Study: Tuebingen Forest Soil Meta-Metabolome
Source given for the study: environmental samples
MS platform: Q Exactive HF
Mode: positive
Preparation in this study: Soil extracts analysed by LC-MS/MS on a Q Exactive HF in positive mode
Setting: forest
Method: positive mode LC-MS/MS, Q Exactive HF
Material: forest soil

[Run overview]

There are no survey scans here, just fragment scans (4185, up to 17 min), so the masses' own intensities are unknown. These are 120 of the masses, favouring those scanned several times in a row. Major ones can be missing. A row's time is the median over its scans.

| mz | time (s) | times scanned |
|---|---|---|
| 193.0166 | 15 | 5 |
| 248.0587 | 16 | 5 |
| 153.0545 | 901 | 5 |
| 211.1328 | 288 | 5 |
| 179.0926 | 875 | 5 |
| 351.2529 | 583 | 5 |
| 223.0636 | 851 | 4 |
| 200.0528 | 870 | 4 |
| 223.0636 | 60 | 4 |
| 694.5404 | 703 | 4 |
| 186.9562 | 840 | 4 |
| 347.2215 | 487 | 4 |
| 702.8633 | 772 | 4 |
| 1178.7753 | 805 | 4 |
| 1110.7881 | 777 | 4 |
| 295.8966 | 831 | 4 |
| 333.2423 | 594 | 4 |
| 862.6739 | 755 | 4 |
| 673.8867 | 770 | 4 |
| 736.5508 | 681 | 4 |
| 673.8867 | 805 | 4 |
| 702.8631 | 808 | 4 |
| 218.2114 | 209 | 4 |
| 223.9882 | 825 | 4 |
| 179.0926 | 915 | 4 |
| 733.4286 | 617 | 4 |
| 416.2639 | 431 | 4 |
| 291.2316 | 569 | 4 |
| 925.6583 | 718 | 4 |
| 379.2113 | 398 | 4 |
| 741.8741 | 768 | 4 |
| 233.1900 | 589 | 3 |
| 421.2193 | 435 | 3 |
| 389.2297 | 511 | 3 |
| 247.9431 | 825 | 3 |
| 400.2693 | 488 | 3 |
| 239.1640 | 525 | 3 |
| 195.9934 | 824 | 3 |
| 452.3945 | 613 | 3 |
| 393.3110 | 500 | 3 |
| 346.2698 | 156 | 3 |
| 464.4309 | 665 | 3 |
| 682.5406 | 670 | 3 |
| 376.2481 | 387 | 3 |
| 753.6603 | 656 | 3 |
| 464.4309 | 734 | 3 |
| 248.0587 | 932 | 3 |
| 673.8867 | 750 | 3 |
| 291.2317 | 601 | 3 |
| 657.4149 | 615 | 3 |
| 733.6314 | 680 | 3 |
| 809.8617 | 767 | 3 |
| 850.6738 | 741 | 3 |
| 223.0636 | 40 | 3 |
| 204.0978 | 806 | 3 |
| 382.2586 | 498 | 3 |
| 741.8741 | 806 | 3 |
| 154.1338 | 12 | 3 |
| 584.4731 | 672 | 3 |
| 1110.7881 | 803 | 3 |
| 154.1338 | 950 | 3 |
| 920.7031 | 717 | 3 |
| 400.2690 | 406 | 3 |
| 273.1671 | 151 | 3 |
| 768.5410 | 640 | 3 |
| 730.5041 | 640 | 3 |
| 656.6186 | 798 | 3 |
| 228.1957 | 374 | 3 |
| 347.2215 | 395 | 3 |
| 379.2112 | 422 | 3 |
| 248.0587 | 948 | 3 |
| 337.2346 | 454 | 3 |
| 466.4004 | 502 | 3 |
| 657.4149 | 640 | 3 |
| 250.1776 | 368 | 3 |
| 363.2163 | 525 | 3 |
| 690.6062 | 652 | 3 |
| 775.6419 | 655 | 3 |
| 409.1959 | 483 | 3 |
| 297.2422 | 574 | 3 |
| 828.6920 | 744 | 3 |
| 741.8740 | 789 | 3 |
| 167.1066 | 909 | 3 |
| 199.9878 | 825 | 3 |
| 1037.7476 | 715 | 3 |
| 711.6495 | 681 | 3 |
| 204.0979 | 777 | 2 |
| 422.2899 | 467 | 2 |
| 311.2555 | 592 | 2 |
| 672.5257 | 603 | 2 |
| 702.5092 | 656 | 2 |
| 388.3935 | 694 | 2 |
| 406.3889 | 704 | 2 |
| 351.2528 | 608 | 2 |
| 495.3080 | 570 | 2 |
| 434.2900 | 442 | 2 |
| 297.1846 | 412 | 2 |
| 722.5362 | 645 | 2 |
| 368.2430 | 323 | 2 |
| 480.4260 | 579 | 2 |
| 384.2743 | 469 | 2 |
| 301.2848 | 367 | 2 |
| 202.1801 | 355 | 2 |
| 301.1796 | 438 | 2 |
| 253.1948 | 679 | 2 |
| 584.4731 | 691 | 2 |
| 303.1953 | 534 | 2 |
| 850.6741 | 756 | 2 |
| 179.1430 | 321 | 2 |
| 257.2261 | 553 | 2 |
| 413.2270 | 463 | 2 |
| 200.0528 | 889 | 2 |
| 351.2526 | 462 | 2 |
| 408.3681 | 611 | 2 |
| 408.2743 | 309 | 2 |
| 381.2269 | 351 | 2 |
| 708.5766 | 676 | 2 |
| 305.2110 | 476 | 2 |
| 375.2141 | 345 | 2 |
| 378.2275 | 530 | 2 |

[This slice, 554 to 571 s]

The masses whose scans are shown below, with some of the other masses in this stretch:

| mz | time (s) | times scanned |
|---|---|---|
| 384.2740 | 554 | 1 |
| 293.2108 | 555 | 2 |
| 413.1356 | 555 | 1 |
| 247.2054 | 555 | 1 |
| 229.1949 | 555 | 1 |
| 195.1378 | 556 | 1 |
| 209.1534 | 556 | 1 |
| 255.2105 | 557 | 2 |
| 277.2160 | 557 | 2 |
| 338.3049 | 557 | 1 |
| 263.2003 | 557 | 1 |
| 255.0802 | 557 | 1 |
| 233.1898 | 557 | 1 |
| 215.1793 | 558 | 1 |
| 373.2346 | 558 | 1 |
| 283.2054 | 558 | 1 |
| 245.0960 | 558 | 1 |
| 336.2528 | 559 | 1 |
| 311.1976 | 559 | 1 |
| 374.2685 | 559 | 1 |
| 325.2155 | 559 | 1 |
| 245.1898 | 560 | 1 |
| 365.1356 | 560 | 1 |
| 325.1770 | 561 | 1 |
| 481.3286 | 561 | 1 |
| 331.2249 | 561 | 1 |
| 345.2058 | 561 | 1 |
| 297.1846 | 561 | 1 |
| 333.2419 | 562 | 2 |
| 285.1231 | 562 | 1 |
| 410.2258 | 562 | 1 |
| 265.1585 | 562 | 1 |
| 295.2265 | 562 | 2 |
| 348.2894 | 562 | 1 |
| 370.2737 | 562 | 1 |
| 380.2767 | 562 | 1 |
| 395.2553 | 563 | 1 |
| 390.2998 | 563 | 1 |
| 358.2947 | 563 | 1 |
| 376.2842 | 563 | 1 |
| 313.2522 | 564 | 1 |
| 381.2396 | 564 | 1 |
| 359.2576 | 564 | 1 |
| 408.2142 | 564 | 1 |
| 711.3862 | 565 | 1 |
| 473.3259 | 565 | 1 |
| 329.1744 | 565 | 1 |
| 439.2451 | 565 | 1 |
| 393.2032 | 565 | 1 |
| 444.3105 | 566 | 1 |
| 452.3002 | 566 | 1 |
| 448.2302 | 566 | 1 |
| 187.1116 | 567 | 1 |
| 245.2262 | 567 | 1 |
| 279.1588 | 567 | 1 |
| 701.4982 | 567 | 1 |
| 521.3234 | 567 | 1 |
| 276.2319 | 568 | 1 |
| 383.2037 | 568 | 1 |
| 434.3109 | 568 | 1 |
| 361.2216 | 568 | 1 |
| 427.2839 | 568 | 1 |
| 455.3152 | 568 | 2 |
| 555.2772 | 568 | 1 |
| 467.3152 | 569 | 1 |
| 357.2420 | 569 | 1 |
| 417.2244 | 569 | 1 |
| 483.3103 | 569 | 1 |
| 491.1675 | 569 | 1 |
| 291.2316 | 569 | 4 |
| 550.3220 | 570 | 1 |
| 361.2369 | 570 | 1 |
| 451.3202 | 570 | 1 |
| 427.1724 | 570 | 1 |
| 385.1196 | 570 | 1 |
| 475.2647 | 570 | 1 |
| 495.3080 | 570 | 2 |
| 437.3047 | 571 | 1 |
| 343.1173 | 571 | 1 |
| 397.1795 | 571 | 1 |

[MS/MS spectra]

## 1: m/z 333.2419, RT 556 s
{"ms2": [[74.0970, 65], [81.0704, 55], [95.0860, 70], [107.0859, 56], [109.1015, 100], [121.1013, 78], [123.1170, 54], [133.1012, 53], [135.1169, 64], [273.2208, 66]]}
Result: Ion C21H33O3+, likely [M+H]+ of C21H32O3; structure open.
Possible structures for C21H32O3 [M+H]+ (probability): COC(=O)C1(C)CCCC2(C)C3CCC(C(C)C)C(=O)C3=CCC12: 0.07 | C=CC1(C)CC23CCC4C(C)(C(=O)OC)CCCC4(C)C2CC1O3: 0.06 | C=CC1(C)CCC2(CCC3C(C)(C(=O)OC)CCCC3(C)C2=O)C1: 0.04 | none of these: 0.83
Peak assignments: 81.0704 C6H9+ | 95.0860 C7H11+ | 107.0859 C8H11+ | 109.1015 C8H13+ | 123.1170 C9H15+ | 135.1169 C10H15+ (loss of C11H18O3) | 273.2208 C19H29O+ (loss of C2H4O2)

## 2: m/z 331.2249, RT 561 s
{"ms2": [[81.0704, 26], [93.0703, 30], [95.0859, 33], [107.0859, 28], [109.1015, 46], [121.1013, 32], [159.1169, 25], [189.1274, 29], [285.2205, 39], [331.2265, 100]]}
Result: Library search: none. No formula scored well. Mass differences fit CH2O2 to 285.2205. Low-mass fragments fit 159.1169 C12H15+, 109.1015 C8H13+, 107.0859 C8H11+, 95.0859 C7H11+, 93.0703 C7H9+, 81.0704 C6H9+.

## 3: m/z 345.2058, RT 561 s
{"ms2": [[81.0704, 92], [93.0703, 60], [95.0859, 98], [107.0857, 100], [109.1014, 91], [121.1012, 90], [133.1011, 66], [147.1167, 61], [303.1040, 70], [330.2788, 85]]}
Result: Ion formula C21H29O4+; adduct and structure open.
Peak assignments: 81.0704 C6H9+ | 93.0703 C7H9+ | 95.0859 C7H11+ | 107.0857 C8H11+ | 109.1014 C8H13+ | 147.1167 C11H15+ (loss of C10H14O4)

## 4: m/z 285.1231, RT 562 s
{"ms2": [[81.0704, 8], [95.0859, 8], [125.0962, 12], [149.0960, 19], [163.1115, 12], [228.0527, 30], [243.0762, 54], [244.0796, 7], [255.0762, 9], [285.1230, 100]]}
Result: Ion formula probably C16H17N2O3+. Another ion of the same compound would help confirm this.
Peak assignments: 81.0704 C6H9+ | 95.0859 C7H11+ (loss of C9H6N2O3) | 125.0962 C8H13O+ (loss of C8H4N2O2) | 149.0960 C10H13O+ (loss of C6H4N2O2) | 228.0527 C12H8N2O3+• | 243.0762 C13H11N2O3+ (loss of C3H6) | 255.0762 C14H11N2O3+ (loss of C2H6) | 285.1230 C16H17N2O3+ (precursor)

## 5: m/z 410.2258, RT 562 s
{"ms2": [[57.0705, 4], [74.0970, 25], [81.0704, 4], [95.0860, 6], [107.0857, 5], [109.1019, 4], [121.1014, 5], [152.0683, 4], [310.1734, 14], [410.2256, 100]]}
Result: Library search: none. No formula scored well. Low-mass fragments fit 107.0857 C8H11+, 95.0860 C7H11+, 81.0704 C6H9+.

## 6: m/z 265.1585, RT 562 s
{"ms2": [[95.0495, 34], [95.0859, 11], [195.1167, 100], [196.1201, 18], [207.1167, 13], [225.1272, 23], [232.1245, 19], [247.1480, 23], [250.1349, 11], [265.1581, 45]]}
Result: Ion formula C19H21O+; adduct and structure open.
Peak assignments: 95.0495 C6H7O+ (loss of C13H14) | 95.0859 C7H11+ (loss of C12H10O) | 195.1167 C15H15+ (loss of C4H6O) | 207.1167 C16H15+ (loss of C3H6O) | 225.1272 C16H17O+ (loss of C3H4) | 232.1245 C18H16+• | 247.1480 C19H19+ (loss of H2O) | 250.1349 C18H18O+• | 265.1581 C19H21O+ (precursor)

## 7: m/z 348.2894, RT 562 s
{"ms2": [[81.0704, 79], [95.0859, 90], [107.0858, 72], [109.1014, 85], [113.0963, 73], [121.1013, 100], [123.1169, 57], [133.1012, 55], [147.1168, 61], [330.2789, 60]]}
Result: Ion formula C22H38NO2+; adduct and structure open.
Peak assignments: 81.0704 C6H9+ | 95.0859 C7H11+ | 107.0858 C8H11+ | 109.1014 C8H13+ | 113.0963 C7H13O+ | 123.1169 C9H15+ | 147.1168 C11H15+ | 330.2789 C22H36NO+ (loss of H2O)

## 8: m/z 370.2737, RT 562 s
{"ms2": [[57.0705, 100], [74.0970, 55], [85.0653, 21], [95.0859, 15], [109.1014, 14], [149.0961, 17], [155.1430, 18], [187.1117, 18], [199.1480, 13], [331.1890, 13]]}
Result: Ion formula probably C24H36NO2+. A better scan would help confirm this.
Peak assignments: 57.0705 C4H9+ | 74.0970 C4H12N+ | 85.0653 C5H9O+ | 95.0859 C7H11+ | 109.1014 C8H13+ | 149.0961 C10H13O+ | 155.1430 C10H19O+ | 187.1117 C13H15O+ (loss of C11H21NO) | 199.1480 C15H19+ (loss of C9H17NO2)

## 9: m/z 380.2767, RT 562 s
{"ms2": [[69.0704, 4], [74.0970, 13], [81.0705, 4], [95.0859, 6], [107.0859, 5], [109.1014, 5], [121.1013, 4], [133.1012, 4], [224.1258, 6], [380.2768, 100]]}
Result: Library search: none. No formula scored well. Low-mass fragments fit 109.1014 C8H13+, 107.0859 C8H11+, 95.0859 C7H11+, 69.0704 C5H9+.

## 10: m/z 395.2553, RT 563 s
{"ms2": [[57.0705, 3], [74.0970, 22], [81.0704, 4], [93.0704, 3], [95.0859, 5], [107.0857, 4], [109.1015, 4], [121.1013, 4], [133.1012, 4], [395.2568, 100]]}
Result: Ion formula C24H36NaO3+; adduct and structure open. Another ion of the same compound would help confirm this.
Peak assignments: 57.0705 C4H9+ | 81.0704 C6H9+ | 93.0704 C7H9+ | 95.0859 C7H11+ | 107.0857 C8H11+ | 109.1015 C8H13+ | 395.2568 C24H36NaO3+ (precursor)

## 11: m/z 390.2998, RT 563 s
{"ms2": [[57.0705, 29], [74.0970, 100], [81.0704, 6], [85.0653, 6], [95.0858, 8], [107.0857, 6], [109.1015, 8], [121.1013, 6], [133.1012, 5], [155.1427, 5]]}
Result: Ion formula C24H40NO3+; adduct and structure open.
Peak assignments: 57.0705 C4H9+ | 81.0704 C6H9+ | 85.0653 C5H9O+ | 95.0858 C7H11+ | 107.0857 C8H11+ | 109.1015 C8H13+ | 155.1427 C10H19O+

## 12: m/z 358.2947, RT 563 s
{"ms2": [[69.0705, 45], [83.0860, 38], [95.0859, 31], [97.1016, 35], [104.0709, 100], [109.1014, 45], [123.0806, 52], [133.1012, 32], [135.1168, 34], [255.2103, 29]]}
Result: Ion formula C20H40NO4+; adduct and structure open. Another ion of the same compound would help confirm this.
Peak assignments: 69.0705 C5H9+ | 83.0860 C6H11+ | 95.0859 C7H11+ | 97.1016 C7H13+ | 104.0709 C4H10NO2+ | 109.1014 C8H13+ | 123.0806 C8H11O+ | 135.1168 C10H15+ | 255.2103 C19H27+

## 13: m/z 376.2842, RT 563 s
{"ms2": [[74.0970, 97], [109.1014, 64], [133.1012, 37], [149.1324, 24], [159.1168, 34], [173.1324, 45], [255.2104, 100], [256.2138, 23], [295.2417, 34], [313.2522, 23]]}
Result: Ion formula C23H38NO3+; adduct and structure open.
Peak assignments: 109.1014 C8H13+ | 149.1324 C11H17+ | 159.1168 C12H15+ | 173.1324 C13H17+ | 255.2104 C19H27+ (loss of C4H11NO3) | 295.2417 C22H31+ | 313.2522 C22H33O+ (loss of CH5NO2)

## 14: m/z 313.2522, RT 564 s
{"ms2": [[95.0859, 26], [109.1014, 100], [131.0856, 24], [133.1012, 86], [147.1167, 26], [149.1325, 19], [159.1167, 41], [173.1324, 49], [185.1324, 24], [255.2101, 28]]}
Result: Ion formula C22H33O+; adduct and structure open.
Peak assignments: 95.0859 C7H11+ | 109.1014 C8H13+ | 131.0856 C10H11+ (loss of C12H22O) | 147.1167 C11H15+ (loss of C11H18O) | 149.1325 C11H17+ (loss of C11H16O) | 159.1167 C12H15+ (loss of C10H18O) | 173.1324 C13H17+ (loss of C9H16O) | 185.1324 C14H17+ (loss of C8H16O) | 255.2101 C19H27+ (loss of C3H6O)

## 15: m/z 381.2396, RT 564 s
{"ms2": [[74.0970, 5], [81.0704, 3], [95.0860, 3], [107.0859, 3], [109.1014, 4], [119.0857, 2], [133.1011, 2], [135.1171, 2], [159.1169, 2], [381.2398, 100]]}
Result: Ion C23H34NaO3+, likely [M+Na]+ of C23H34O3; structure open. Another ion of the same compound would help confirm this.
Peak assignments: 81.0704 C6H9+ | 95.0860 C7H11+ | 107.0859 C8H11+ | 109.1014 C8H13+ | 119.0857 C9H11+ | 135.1171 C10H15+ | 159.1169 C12H15+ | 381.2398 C23H34NaO3+ (precursor)

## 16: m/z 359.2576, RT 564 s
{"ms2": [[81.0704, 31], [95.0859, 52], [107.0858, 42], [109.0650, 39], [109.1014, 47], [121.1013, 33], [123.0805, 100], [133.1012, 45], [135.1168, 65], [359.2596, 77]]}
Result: Comes out with scan 15, and together they fit one molecule, C23H34O3, as [M+Na]+ there and [M+H]+ here. The ion is then C23H35O3+.
Peak assignments: 81.0704 C6H9+ | 95.0859 C7H11+ | 107.0858 C8H11+ | 109.0650 C7H9O+ | 109.1014 C8H13+ | 123.0805 C8H11O+ | 135.1168 C10H15+ | 359.2596 C23H35O3+ (precursor)

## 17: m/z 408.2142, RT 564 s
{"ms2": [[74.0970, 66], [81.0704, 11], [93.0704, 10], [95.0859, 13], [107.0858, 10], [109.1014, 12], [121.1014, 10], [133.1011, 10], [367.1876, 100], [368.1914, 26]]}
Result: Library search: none. No formula scored well. Low-mass fragments fit 109.1014 C8H13+, 107.0858 C8H11+, 95.0859 C7H11+, 93.0704 C7H9+, 81.0704 C6H9+.

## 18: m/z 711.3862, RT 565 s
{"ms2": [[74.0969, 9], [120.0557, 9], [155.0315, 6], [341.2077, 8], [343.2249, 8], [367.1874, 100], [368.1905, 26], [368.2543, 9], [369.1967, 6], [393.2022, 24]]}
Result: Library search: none. No formula scored well. Low-mass fragments fit 120.0557 C6H6N3+, 74.0969 C4H12N+.

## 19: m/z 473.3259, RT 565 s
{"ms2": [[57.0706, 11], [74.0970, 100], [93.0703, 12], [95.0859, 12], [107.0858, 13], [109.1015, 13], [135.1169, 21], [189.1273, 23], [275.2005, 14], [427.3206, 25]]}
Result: Ion C29H45O5+, likely [M+H]+ of C29H44O5; structure open.
Peak assignments: 57.0706 C4H9+ | 93.0703 C7H9+ | 95.0859 C7H11+ | 107.0858 C8H11+ | 109.1015 C8H13+ | 135.1169 C10H15+ | 189.1273 C13H17O+ | 275.2005 C18H27O2+ (loss of C11H18O3) | 427.3206 C28H43O3+ (loss of CH2O2)

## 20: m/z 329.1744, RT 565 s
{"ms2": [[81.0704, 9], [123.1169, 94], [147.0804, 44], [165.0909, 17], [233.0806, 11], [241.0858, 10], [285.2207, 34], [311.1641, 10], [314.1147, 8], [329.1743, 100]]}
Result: Ion formula C20H25O4+; adduct and structure open.
Peak assignments: 81.0704 C6H9+ | 123.1169 C9H15+ | 147.0804 C10H11O+ (loss of C10H14O3) | 165.0909 C10H13O2+ (loss of C10H12O2) | 233.0806 C13H13O4+ (loss of C7H12) | 241.0858 C15H13O3+ (loss of C5H12O) | 311.1641 C20H23O3+ (loss of H2O) | 329.1743 C20H25O4+ (precursor)

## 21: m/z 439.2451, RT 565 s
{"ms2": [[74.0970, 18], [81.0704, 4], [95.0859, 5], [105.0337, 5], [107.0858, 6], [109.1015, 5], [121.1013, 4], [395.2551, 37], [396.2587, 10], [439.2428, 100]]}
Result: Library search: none. No formula scored well. Mass differences fit CO2 to 395.2551. Low-mass fragments fit 109.1015 C8H13+, 107.0858 C8H11+, 95.0859 C7H11+, 81.0704 C6H9+.

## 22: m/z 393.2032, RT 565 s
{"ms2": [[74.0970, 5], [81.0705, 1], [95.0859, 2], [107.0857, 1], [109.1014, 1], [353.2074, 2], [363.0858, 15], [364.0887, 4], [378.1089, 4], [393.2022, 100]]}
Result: Ion formula probably C23H30NaO4+. Another ion of the same compound would help confirm this.

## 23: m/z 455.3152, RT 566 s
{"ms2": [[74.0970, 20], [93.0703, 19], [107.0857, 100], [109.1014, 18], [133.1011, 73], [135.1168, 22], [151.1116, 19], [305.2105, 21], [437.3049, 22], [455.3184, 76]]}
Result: Ion C29H43O4+, likely [M+H]+ of C29H42O4; structure open.
Possible structures for C29H42O4 [M+H]+ (probability): Antcin A, C=C(CCC(C)C1CCC2C3=C(C(=O)CC21C)C1(C)CCC(=O)C(C)C1CC3)C(C)C(=O)O: 0.07 | C=C(C)C1CC(=O)C(C)=C(CCC2C(=C)CCC3C(C)(C)C(=O)CCC23C)C1CCC(=O)O: 0.04 | none of these: 0.89
Peak assignments: 93.0703 C7H9+ | 107.0857 C8H11+ | 109.1014 C8H13+ | 135.1168 C10H15+ | 151.1116 C10H15O+ | 305.2105 C19H29O3+ (loss of C10H14O) | 437.3049 C29H41O3+ (loss of H2O) | 455.3184 C29H43O4+ (precursor)

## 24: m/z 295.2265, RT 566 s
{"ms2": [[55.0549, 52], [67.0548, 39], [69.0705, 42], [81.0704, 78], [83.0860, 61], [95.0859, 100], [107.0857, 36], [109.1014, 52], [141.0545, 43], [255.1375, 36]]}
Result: Ion formula C18H31O3+; adduct and structure open.
Peak assignments: 55.0549 C4H7+ | 67.0548 C5H7+ | 69.0705 C5H9+ | 81.0704 C6H9+ | 83.0860 C6H11+ | 95.0859 C7H11+ | 107.0857 C8H11+ (loss of C10H20O3) | 109.1014 C8H13+ (loss of C10H18O3) | 141.0545 C7H9O3+ (loss of C11H22)

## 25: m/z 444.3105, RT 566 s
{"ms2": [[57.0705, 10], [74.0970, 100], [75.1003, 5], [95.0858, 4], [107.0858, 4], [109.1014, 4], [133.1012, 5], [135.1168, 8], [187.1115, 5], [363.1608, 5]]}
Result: Ion formula C27H42NO4+; adduct and structure open.
Peak assignments: 57.0705 C4H9+ | 109.1014 C8H13+ | 135.1168 C10H15+ | 187.1115 C13H15O+

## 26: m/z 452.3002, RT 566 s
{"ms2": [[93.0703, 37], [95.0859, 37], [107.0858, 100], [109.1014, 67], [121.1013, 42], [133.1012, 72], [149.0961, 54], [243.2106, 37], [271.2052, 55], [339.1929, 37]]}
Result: Ion formula probably C25H42NO6+.
Peak assignments: 93.0703 C7H9+ | 95.0859 C7H11+ | 107.0858 C8H11+ | 109.1014 C8H13+ | 149.0961 C10H13O+ | 243.2106 C18H27+ | 271.2052 C19H27O+ (loss of C6H15NO5)

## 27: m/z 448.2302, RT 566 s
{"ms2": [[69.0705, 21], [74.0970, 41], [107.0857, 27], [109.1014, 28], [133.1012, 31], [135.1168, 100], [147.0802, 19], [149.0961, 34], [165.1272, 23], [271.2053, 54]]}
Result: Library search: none. Tentative formulas, best first: C22H35NNaO7+, score 0.18. Low-mass fragments fit 165.1272 C11H17O+, 149.0961 C10H13O+, 147.0802 C10H11O+, 135.1168 C10H15+, 109.1014 C8H13+, 107.0857 C8H11+, 74.0970 C4H12N+.

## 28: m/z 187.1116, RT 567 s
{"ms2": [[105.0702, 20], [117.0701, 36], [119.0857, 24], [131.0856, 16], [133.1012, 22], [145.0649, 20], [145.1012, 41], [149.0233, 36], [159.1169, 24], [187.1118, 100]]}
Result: Ion formula C13H15O+; adduct and structure open.
Peak assignments: 105.0702 C8H9+ (loss of C5H6O) | 117.0701 C9H9+ (loss of C4H6O) | 119.0857 C9H11+ (loss of C4H4O) | 131.0856 C10H11+ (loss of C3H4O) | 145.0649 C10H9O+ (loss of C3H6) | 145.1012 C11H13+ (loss of C2H2O) | 159.1169 C12H15+ (loss of CO) | 187.1118 C13H15O+ (precursor)

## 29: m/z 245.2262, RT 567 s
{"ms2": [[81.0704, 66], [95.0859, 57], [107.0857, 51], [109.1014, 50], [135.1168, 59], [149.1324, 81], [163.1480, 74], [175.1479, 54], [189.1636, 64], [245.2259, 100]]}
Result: Ion formula C18H29+; adduct and structure open.
Peak assignments: 81.0704 C6H9+ (loss of C12H20) | 95.0859 C7H11+ (loss of C11H18) | 107.0857 C8H11+ (loss of C10H18) | 109.1014 C8H13+ (loss of C10H16) | 135.1168 C10H15+ (loss of C8H14) | 149.1324 C11H17+ (loss of C7H12) | 163.1480 C12H19+ (loss of C6H10) | 175.1479 C13H19+ (loss of C5H10) | 189.1636 C14H21+ (loss of C4H8) | 245.2259 C18H29+ (precursor)

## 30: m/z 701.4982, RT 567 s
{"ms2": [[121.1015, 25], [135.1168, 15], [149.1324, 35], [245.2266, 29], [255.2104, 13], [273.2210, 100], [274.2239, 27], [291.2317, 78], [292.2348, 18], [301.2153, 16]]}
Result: Ion formula C42H69O8+; adduct and structure open.
Possible structures for C21H34O4 [2M+H]+ (probability): C=C1CCC2C(C)(C(=O)OC)CCCC2(C)C1CCC(C)CC(=O)O: 0.14 | none of these: 0.86
Peak assignments: 135.1168 C10H15+ | 149.1324 C11H17+ | 245.2266 C18H29+ | 255.2104 C19H27+ | 273.2210 C19H29O+ | 291.2317 C19H31O2+

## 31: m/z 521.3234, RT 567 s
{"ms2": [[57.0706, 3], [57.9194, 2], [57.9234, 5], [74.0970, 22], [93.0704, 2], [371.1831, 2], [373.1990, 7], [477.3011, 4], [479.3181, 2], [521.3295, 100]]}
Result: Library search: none. No formula scored well. Low-mass fragments fit 93.0704 C7H9+.

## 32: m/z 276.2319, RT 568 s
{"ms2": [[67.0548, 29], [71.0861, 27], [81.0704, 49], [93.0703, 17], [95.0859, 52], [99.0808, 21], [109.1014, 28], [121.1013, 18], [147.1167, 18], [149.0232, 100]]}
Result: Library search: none. No formula scored well. Low-mass fragments fit 147.1167 C11H15+, 109.1014 C8H13+, 99.0808 C6H11O+, 95.0859 C7H11+, 93.0703 C7H9+, 81.0704 C6H9+.

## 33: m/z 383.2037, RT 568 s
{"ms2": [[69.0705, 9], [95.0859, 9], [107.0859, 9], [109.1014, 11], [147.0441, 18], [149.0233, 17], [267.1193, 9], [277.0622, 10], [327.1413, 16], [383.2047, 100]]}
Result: [M+Na]+ of C18H32O7, probably Tributyl citrate, CCCCOC(=O)CC(O)(CC(=O)OCCCC)C(=O)OCCCC. Another ion of the same compound would help confirm this.
Peak assignments: 69.0705 C5H9+ | 95.0859 C7H11+ | 107.0859 C8H11+ | 109.1014 C8H13+ | 147.0441 C9H7O2+ | 149.0233 C8H5O3+ | 327.1413 C14H24NaO7+ (loss of C4H8) | 383.2047 C18H32NaO7+ (precursor)

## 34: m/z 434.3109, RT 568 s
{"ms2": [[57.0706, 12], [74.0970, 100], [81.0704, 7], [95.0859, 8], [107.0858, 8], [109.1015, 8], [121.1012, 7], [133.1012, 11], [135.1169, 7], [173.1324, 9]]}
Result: Ion formula C22H44NO7+; adduct and structure open. A better scan would help confirm this.
Possible structures (probability): Agaric Acid, CCCCCCCCCCCCCCCCC(C(=O)O)C(O)(CC(=O)O)C(=O)O as [M+NH4]+: 0.07 | CCCCCCCCCCCCCCCC(=O)NC(=O)C(O)C(O)C(O)C(O)CO as [M+H]+: 0.03 | none of these: 0.90
Peak assignments: 57.0706 C4H9+ | 74.0970 C4H12N+ | 81.0704 C6H9+ | 95.0859 C7H11+ | 107.0858 C8H11+ | 109.1015 C8H13+ | 135.1169 C10H15+ | 173.1324 C13H17+

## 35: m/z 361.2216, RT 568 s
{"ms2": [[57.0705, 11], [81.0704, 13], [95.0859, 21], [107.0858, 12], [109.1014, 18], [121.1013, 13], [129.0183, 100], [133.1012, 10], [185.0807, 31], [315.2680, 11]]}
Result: Elutes with scan 33, and together they fit one molecule, C18H32O7, as [M+Na]+ there and [M+H]+ here. [M+H]+ of C18H32O7; best candidate, uncertain: Tributyl citrate, CCCCOC(=O)CC(O)(CC(=O)OCCCC)C(=O)OCCCC.
Possible structures for C18H32O7 [M+H]+ (probability): Tributyl citrate, CCCCOC(=O)CC(O)(CC(=O)OCCCC)C(=O)OCCCC: 0.58 | tris(2-methylpropyl) 2-hydroxypropane-1,2,3-tricarboxylate, CC(C)COC(=O)CC(O)(CC(=O)OCC(C)C)C(=O)OCC(C)C: 0.06 | CCCCCCOC(=O)CC(O)(CC(=O)OCCCCCC)C(=O)O: 0.03 | none of these: 0.33
Peak assignments: 57.0705 C4H9+ | 81.0704 C6H9+ | 95.0859 C7H11+ | 107.0858 C8H11+ | 109.1014 C8H13+ | 129.0183 C5H5O4+ | 185.0807 C9H13O4+ (loss of C9H20O3)

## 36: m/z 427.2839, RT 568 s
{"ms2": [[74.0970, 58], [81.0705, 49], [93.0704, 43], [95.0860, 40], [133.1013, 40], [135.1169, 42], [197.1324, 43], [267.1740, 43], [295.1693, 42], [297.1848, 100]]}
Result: Ion formula probably C27H39O4+.
Peak assignments: 81.0705 C6H9+ | 93.0704 C7H9+ | 95.0860 C7H11+ | 135.1169 C10H15+ | 197.1324 C15H17+ | 267.1740 C19H23O+ (loss of C8H16O3) | 295.1693 C20H23O2+ (loss of C7H16O2) | 297.1848 C20H25O2+ (loss of C7H14O2)

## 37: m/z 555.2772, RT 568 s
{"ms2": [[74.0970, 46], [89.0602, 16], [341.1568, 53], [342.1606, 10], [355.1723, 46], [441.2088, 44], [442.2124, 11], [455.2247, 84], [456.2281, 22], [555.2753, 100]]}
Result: Ion C26H44NaO11+, likely [M+Na]+ of C26H44O11; structure open. Another ion of the same compound would help confirm this.
Peak assignments: 89.0602 C4H9O2+ | 341.1568 C15H26NaO7+ | 355.1723 C16H28NaO7+ | 441.2088 C20H34NaO9+ (loss of C6H10O2) | 455.2247 C21H36NaO9+ (loss of C5H8O2) | 555.2753 C26H44NaO11+ (precursor)

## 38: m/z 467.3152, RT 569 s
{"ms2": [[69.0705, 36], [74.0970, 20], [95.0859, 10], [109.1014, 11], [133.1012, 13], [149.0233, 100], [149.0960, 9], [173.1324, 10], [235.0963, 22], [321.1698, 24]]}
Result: Ion formula probably C30H43O4+.
Peak assignments: 69.0705 C5H9+ | 95.0859 C7H11+ | 109.1014 C8H13+ | 149.0233 C8H5O3+ | 149.0960 C10H13O+ | 173.1324 C13H17+ | 235.0963 C13H15O4+

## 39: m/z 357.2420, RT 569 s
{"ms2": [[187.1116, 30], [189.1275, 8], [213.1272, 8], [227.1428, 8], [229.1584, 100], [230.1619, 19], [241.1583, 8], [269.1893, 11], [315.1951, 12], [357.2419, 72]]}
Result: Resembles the [M+H]+ spectrum of 1,4a-dimethyl-9-oxo-7-propan-2-yl-3,4,10,10a-tetrahydro-2H-phenanthrene-1-carboxylic acid (CC(C)c1ccc2c(c1)C(=O)CC1C(C)(C(=O)O)CCCC21C, m/z 315.1955); the precursor differs by +C3H6. So [M+H]+ of C23H32O3. The formula is firmer than the structure.
Peak assignments: 187.1116 C13H15O+ (loss of C10H18O2) | 189.1275 C13H17O+ (loss of C10H16O2) | 213.1272 C15H17O+ (loss of C8H16O2) | 227.1428 C16H19O+ (loss of C7H14O2) | 229.1584 C16H21O+ (loss of C7H12O2) | 241.1583 C17H21O+ (loss of C6H12O2) | 269.1893 C19H25O+ (loss of C4H8O2) | 315.1951 C20H27O3+ (loss of C3H6) | 357.2419 C23H33O3+ (precursor)

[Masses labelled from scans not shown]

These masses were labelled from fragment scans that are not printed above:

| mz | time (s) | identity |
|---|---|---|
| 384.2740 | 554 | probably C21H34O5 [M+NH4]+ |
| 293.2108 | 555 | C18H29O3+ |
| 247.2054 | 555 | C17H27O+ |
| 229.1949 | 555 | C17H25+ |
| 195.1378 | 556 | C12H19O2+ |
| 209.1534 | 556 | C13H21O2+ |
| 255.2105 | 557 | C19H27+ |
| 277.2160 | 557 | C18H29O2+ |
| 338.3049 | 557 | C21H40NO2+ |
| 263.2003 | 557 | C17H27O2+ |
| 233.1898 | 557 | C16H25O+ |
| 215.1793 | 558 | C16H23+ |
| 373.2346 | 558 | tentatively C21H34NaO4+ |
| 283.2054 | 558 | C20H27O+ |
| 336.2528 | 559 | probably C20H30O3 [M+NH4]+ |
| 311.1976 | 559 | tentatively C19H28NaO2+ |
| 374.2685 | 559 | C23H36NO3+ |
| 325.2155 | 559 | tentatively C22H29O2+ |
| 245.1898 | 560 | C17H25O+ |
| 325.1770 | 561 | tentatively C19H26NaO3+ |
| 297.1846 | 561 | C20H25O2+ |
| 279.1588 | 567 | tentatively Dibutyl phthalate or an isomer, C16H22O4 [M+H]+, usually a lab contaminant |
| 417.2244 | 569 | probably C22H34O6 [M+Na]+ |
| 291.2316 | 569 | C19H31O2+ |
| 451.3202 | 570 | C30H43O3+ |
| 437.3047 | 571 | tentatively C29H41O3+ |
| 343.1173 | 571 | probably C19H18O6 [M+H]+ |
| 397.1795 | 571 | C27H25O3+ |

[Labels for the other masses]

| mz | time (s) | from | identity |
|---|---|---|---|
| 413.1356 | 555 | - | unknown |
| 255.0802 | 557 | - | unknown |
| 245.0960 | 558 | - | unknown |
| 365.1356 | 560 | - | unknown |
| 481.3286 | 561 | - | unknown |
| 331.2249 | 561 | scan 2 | unknown |
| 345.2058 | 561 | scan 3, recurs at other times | C21H29O4+ (perhaps background, or a peak's tail) |
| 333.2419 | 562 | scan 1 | probably C21H32O3 [M+H]+ |
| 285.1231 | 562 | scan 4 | tentatively C16H17N2O3+ |
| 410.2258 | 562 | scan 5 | unknown |
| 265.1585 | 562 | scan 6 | C19H21O+ |
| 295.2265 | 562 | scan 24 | C18H31O3+ |
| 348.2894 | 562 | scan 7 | C22H38NO2+ |
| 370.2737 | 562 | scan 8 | tentatively C24H36NO2+ |
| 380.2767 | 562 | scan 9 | unknown |
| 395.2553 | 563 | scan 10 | probably C24H36NaO3+ |
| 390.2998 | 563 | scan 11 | C24H40NO3+ |
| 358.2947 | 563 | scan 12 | probably C20H40NO4+ |
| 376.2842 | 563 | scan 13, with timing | probably [M+NH4]+ of the molecule that gives 381.2396 (C23H34O3) |
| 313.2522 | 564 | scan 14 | C22H33O+ |
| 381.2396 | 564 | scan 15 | probably C23H34O3 [M+Na]+ |
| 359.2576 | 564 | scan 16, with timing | probably [M+H]+ of the molecule that gives 381.2396 (C23H34O3) |
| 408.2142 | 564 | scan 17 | unknown |
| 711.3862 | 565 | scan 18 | unknown |
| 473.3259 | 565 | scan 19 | probably C29H44O5 [M+H]+ |
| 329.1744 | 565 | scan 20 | C20H25O4+ |
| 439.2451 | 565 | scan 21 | unknown |
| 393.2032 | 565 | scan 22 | tentatively C23H30NaO4+ |
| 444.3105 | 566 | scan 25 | C27H42NO4+ |
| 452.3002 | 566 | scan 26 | tentatively C25H42NO6+ |
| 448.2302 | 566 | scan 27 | unknown |
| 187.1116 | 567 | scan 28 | C13H15O+ |
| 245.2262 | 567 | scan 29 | C18H29+ |
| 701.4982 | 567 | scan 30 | C42H69O8+ |
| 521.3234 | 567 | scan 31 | unknown |
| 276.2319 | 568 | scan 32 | unknown |
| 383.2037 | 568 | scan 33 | likely Tributyl citrate, C18H32O7 [M+Na]+, usually a lab contaminant |
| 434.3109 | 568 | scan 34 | probably C22H44NO7+ |
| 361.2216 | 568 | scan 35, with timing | probably [M+H]+ of the molecule that gives 383.2037 (likely Tributyl citrate), usually a lab contaminant |
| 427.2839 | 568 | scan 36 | tentatively C27H39O4+ |
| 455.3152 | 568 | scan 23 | probably C29H42O4 [M+H]+ |
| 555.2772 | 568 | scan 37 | probably C26H44O11 [M+Na]+ |
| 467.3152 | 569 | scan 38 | tentatively C30H43O4+ |
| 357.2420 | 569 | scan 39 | probably C23H32O3 [M+H]+ |
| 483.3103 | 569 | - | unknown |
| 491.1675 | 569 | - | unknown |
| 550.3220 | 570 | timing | probably [M+NH4]+ of the molecule that gives 555.2772 (C26H44O11) |
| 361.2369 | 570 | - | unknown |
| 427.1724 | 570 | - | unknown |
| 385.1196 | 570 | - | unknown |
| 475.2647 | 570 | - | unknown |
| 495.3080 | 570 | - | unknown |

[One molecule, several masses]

- At 564 s, 3 masses probably come from one molecule, C23H34O3: 381.2396 [M+Na]+, 359.2576 [M+H]+ and 376.2842 [M+NH4]+.
- At 568 s, 2 masses probably come from one molecule, likely Tributyl citrate (C18H32O7), usually a lab contaminant: 383.2037 [M+Na]+ and 361.2216 [M+H]+.
- At 568 s, 2 masses probably come from one molecule, C26H44O11: 555.2772 [M+Na]+ and 550.3220 [M+NH4]+.